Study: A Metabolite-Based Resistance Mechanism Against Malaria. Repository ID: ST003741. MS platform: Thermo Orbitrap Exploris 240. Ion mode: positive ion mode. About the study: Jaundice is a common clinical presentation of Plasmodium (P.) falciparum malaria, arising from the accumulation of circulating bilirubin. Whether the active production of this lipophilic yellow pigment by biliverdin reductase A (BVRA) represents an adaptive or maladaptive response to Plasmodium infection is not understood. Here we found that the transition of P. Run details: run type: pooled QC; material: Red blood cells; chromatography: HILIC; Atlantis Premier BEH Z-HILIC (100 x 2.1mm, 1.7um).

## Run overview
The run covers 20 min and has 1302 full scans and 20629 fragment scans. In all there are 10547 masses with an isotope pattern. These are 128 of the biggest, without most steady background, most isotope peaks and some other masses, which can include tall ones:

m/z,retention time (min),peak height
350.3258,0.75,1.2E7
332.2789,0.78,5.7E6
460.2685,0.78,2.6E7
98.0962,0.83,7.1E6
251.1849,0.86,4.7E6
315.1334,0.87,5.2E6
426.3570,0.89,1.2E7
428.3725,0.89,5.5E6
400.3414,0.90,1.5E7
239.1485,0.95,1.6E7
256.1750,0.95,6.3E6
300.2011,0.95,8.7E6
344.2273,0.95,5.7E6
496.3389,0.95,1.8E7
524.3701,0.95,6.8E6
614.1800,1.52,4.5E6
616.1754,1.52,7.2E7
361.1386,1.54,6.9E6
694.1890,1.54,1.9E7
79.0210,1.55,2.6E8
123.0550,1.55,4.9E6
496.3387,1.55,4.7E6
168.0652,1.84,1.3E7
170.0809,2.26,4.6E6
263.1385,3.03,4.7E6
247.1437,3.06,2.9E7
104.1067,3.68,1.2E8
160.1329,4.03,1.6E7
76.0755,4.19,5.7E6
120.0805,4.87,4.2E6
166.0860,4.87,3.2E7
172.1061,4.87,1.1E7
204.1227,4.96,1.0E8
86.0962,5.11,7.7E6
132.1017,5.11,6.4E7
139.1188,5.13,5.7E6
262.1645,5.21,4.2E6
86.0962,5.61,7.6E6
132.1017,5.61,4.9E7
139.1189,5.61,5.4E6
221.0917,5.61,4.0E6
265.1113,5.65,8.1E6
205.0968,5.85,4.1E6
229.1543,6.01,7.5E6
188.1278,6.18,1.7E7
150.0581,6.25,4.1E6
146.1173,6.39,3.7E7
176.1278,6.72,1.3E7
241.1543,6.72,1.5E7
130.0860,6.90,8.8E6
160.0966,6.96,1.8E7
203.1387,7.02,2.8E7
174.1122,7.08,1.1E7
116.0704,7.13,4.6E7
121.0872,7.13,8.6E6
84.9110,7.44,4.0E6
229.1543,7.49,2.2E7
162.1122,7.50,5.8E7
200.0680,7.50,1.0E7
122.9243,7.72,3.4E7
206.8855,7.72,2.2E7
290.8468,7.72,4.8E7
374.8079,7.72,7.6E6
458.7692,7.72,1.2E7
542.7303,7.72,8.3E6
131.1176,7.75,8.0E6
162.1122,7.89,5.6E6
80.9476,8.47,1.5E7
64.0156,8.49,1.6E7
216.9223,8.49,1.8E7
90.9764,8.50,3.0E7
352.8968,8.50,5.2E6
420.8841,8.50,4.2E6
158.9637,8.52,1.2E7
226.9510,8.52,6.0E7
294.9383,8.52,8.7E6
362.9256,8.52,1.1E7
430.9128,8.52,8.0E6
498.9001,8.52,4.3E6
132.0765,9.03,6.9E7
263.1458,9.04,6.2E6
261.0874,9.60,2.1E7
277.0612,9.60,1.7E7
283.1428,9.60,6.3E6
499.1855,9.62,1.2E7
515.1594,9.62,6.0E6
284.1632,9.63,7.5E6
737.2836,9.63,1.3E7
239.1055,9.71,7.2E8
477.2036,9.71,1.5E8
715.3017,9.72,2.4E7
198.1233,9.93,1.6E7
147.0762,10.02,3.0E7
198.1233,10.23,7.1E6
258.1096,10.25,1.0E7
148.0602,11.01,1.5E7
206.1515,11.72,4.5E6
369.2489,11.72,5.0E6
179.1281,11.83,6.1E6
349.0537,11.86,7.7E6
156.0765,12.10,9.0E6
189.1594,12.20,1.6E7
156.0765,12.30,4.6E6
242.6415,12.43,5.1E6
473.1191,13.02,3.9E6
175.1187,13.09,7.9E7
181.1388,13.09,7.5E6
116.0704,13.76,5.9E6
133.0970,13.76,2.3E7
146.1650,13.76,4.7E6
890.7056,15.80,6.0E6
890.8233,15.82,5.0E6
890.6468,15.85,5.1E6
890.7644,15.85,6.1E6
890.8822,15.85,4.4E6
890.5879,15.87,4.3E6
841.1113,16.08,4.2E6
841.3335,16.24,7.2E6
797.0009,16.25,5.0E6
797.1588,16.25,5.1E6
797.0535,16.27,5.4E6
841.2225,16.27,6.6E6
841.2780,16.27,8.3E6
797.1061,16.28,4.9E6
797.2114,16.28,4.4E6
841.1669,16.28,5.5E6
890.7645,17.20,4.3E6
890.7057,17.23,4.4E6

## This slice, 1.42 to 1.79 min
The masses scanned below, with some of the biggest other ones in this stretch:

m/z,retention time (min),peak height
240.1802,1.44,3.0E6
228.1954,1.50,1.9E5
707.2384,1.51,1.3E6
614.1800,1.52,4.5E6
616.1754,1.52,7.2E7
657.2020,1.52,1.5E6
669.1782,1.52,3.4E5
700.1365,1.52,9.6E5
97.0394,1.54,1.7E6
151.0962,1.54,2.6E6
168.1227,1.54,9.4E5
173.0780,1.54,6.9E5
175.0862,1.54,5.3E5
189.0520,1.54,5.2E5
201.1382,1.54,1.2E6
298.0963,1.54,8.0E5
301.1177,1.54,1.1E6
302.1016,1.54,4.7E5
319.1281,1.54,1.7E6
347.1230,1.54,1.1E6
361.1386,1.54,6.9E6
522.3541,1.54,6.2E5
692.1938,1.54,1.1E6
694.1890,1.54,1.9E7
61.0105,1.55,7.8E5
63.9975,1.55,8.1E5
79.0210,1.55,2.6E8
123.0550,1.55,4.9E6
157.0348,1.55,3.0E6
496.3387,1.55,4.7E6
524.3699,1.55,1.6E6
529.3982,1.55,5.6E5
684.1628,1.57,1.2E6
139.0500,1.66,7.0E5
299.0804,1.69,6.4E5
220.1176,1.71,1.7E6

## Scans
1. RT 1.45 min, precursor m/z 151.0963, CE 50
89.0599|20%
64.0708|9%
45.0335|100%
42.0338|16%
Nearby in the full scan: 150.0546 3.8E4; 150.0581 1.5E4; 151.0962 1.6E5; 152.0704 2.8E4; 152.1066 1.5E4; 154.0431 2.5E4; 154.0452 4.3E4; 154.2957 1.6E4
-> [M+H]+ of C6H14O4; best candidate, uncertain: Triethylene glycol, OCCOCCOCCO. Confidence 0.55.
Possible structures for C6H14O4 [M+H]+ (probability): Triethylene glycol, OCCOCCOCCO (55%); something else (45%)
Assigned peaks: 45.0335 C2H5O+; 89.0599 C4H9O2+ loss of C2H6O2

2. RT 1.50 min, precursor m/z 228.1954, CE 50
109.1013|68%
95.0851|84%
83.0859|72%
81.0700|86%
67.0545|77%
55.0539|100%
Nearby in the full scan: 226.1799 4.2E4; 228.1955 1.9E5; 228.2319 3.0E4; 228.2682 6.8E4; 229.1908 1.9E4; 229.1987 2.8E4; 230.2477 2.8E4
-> Composition C13H26NO2+; not identified further. Confidence 1.00.
Assigned peaks: 55.0539 C4H7+; 67.0545 C5H7+; 81.0700 C6H9+; 83.0859 C6H11+; 95.0851 C7H11+; 109.1013 C8H13+

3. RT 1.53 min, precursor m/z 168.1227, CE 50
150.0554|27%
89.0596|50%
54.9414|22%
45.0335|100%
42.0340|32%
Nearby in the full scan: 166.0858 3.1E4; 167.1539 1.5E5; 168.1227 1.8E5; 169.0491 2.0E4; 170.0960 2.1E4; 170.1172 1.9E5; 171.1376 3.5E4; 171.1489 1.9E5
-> Elutes with scan 1, and the two masses fit one molecule, C6H14O4, as [M+H]+ there and [M+NH4]+ here. So this ion is probably C6H18NO4+.
Assigned peaks: 42.0340 C2H4N+; 45.0335 C2H5O+; 89.0596 C4H9O2+

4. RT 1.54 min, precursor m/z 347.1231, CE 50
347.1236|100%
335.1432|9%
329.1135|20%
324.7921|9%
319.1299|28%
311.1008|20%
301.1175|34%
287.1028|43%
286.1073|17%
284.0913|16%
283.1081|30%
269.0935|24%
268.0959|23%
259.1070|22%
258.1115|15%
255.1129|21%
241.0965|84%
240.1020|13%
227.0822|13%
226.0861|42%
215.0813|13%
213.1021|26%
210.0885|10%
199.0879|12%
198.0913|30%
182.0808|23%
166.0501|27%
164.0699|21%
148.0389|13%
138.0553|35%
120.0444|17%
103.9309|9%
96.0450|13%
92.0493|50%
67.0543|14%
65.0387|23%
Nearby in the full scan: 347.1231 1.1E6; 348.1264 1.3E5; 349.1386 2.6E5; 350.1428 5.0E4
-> C17H19N2O6+; most likely C17H18N2O6 as [M+H]+. No structure assigned. Confidence 0.79.
Assigned peaks: 65.0387 C5H5+; 67.0543 C5H7+; 92.0493 C6H6N+; 96.0450 C5H6NO+; 120.0444 C7H6NO+; 138.0553 C7H8NO2+; 148.0389 C8H6NO2+; 164.0699 C9H10NO2+; 166.0501 C8H8NO3+; 182.0808 C9H12NO3+; 198.0913 C13H12NO+; 210.0885 C11H14O4+•; 213.1021 C13H13N2O+; 215.0813 C12H11N2O2+; 226.0861 C14H12NO2+; 227.0822 C13H11N2O2+; 240.1020 C15H14NO2+; 241.0965 C14H13N2O2+; 255.1129 C15H15N2O2+ loss of C2H4O4; 258.1115 C15H16NO3+ loss of C2H3NO3; 259.1070 C14H15N2O3+ loss of C3H4O3; 268.0959 C16H14NO3+ loss of CH5NO3; 283.1081 C16H15N2O3+ loss of CH2O2 + H2O; 284.0913 C16H14NO4+ loss of CH5NO2; 286.1073 C16H16NO4+ loss of CH3NO2; 287.1028 C15H15N2O4+ loss of C2H4O2; 301.1175 C16H17N2O4+ loss of CH2O2; 329.1135 C17H17N2O5+ loss of H2O; 347.1236 C17H19N2O6+ precursor

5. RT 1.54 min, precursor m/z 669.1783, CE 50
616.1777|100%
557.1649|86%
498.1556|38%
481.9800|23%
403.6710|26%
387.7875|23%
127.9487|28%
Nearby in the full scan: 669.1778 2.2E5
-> Tentative formulas, best first: C31H34NaO15+, score 0.38. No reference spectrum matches.

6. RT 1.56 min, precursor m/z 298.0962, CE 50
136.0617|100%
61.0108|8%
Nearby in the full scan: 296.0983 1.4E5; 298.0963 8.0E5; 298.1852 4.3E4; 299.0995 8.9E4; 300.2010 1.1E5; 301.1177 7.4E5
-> [M+H]+ of C11H15N5O3S; a weak lead is 5'-methylthioadenosine, CSCC1OC(n2cnc3c(N)ncnc32)C(O)C1O or something close to it. Confidence 0.52.
Possible structures for C11H15N5O3S [M+H]+ (probability): 5'-methylthioadenosine, CSCC1OC(n2cnc3c(N)ncnc32)C(O)C1O (30%); something else (70%)
Assigned peaks: 61.0108 C2H5S+; 136.0617 C5H6N5+

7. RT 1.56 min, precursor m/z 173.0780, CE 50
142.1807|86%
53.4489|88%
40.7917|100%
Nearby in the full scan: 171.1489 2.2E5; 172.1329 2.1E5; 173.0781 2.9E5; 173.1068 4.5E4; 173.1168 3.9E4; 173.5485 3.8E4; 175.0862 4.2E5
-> Elutes with scan 1, and together they fit one molecule, C6H14O4, as [M+H]+ there and [M+Na]+ here. The ion is then C6H14NaO4+.

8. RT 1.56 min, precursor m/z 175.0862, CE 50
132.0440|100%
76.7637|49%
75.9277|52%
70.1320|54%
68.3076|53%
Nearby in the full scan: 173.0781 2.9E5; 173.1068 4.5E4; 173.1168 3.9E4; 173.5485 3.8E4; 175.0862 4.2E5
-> Composition C10H11N2O+; not identified further. A better scan would help confirm this. Some main peaks are unassigned, so the spectrum may be mixed.

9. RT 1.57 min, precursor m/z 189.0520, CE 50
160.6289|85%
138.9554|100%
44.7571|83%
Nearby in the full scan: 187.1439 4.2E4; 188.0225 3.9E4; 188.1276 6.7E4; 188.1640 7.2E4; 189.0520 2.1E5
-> Comes out with scan 1, and together they fit one molecule, C6H14O4, as [M+H]+ there and [M+K]+ here. So this ion is probably C6H14KO4+.

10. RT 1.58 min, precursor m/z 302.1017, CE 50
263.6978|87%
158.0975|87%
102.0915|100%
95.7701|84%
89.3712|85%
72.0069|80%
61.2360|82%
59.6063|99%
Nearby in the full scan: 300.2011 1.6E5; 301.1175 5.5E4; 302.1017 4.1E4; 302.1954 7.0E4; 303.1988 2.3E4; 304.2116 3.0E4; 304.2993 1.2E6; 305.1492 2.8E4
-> Composition C16H16NO5+; not identified further. A better scan would help confirm this. Some main peaks are unassigned, so the spectrum may be mixed. The spectrum may be mixed.

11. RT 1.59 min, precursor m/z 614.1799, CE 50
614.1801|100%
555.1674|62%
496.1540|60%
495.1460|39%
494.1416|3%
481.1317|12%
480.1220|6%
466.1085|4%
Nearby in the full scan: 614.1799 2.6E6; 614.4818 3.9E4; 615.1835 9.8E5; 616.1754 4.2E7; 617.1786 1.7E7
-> [2M+NH4]+ of C11H14N4O4S; best candidate, uncertain: 5'-Methylthioinosine, CSCC1OC(n2cnc3c(=O)[nH]cnc32)C(O)C1O. This ion alone may not settle the call. Confidence 0.62.
Assigned peaks: 481.1317 C19H25N6O5S2+; 614.1801 C22H32N9O8S2+ precursor

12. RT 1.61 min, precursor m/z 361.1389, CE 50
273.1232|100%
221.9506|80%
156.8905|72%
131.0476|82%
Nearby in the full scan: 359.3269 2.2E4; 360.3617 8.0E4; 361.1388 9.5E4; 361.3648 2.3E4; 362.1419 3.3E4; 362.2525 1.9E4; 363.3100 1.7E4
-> Composition C18H21N2O6+; not identified further. A better scan would help confirm this. Some main peaks are unassigned, so the spectrum may be mixed.

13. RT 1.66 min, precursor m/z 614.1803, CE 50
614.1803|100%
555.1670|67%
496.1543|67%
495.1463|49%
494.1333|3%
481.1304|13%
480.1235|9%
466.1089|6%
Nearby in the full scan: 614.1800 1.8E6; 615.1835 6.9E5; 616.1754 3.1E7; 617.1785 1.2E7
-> [2M+NH4]+ of C11H14N4O4S; best candidate, uncertain: 5'-Methylthioinosine, CSCC1OC(n2cnc3c(=O)[nH]cnc32)C(O)C1O. This ion alone may not settle the call. Confidence 0.60.
Assigned peaks: 480.1235 C17H22N9O4S2+; 494.1333 C20H24N5O8S+; 496.1543 C18H26N9O4S2+; 614.1803 C22H32N9O8S2+ precursor

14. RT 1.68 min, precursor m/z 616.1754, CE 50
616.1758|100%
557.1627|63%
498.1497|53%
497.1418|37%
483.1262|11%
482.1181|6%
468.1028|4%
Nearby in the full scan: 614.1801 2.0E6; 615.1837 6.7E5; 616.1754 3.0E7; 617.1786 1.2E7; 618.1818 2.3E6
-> Tentative formulas, best first: C24H36NNaO14P+, score 0.35. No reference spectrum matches.

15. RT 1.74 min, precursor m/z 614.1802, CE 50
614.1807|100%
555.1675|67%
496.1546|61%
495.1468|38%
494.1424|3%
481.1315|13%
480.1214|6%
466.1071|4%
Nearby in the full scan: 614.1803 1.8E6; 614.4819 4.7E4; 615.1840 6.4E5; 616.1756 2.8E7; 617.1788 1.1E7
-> Best ion formula, uncertain: C22H32N9O8S2+. This ion alone may not settle the call. Confidence 0.65.
Assigned peaks: 481.1315 C19H25N6O5S2+; 495.1468 C20H27N6O5S2+; 496.1546 C18H26N9O4S2+; 614.1807 C22H32N9O8S2+ precursor

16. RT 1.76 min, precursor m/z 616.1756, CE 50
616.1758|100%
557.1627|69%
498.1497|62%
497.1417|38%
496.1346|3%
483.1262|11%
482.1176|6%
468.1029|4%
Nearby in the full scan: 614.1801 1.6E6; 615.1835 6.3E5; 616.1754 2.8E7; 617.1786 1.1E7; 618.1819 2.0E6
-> Tentative formulas, best first: C28H30N3O13+, score 0.24. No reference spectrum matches.

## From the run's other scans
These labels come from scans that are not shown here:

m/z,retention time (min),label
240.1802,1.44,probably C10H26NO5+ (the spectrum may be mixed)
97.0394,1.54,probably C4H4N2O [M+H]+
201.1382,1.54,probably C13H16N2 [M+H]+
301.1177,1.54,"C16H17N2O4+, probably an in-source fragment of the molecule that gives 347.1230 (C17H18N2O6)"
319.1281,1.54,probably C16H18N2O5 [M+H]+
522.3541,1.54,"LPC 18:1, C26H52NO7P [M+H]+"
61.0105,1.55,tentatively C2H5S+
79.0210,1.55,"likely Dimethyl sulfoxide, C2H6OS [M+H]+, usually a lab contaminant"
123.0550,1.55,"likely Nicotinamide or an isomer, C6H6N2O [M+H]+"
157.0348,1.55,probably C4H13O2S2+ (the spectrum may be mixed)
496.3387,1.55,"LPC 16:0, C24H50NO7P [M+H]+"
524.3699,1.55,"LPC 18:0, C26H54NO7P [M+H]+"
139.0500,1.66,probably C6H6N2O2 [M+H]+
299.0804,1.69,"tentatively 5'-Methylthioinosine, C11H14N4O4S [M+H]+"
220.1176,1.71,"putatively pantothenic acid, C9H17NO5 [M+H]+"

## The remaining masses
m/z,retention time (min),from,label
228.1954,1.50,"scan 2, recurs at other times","C13H26NO2+ (perhaps background, or a peak's tail)"
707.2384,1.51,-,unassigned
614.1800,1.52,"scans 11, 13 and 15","tentatively 5'-Methylthioinosine, C11H14N4O4S [2M+NH4]+"
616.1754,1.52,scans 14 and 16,unassigned
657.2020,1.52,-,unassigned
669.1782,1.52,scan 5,unassigned
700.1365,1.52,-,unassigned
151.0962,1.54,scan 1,"tentatively Triethylene glycol, C6H14O4 [M+H]+, usually a lab contaminant"
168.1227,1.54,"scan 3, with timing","probably [M+NH4]+ of the molecule that gives 151.0962 (tentatively Triethylene glycol), usually a lab contaminant"
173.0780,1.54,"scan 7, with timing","probably [M+Na]+ of the molecule that gives 151.0962 (tentatively Triethylene glycol), usually a lab contaminant"
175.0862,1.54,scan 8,probably C10H11N2O+ (the spectrum may be mixed)
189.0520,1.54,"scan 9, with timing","probably [M+K]+ of the molecule that gives 151.0962 (tentatively Triethylene glycol), usually a lab contaminant"
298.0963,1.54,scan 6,"tentatively 5'-methylthioadenosine or an isomer, C11H15N5O3S [M+H]+"
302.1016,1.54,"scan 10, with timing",probably [M+H-NH3]+ of the molecule that gives 319.1281 (C16H18N2O5)
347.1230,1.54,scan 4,probably C17H18N2O6 [M+H]+
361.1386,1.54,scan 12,probably C18H21N2O6+ (the spectrum may be mixed)
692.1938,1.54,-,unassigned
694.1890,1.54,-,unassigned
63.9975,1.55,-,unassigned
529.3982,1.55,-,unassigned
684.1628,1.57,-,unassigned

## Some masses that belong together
- At 1.54 min, 4 masses probably come from one molecule, tentatively Triethylene glycol (C6H14O4), usually a lab contaminant: 151.0962 [M+H]+, 173.0780 [M+Na]+, 168.1227 [M+NH4]+ and 189.0520 [M+K]+.
- At 1.54 min, 2 masses probably come from one molecule, C17H18N2O6: 347.1230 [M+H]+ and 301.1177 fragment.
- At 1.54 min, 2 masses probably come from one molecule, C16H18N2O5: 319.1281 [M+H]+ and 302.1016 [M+H-NH3]+.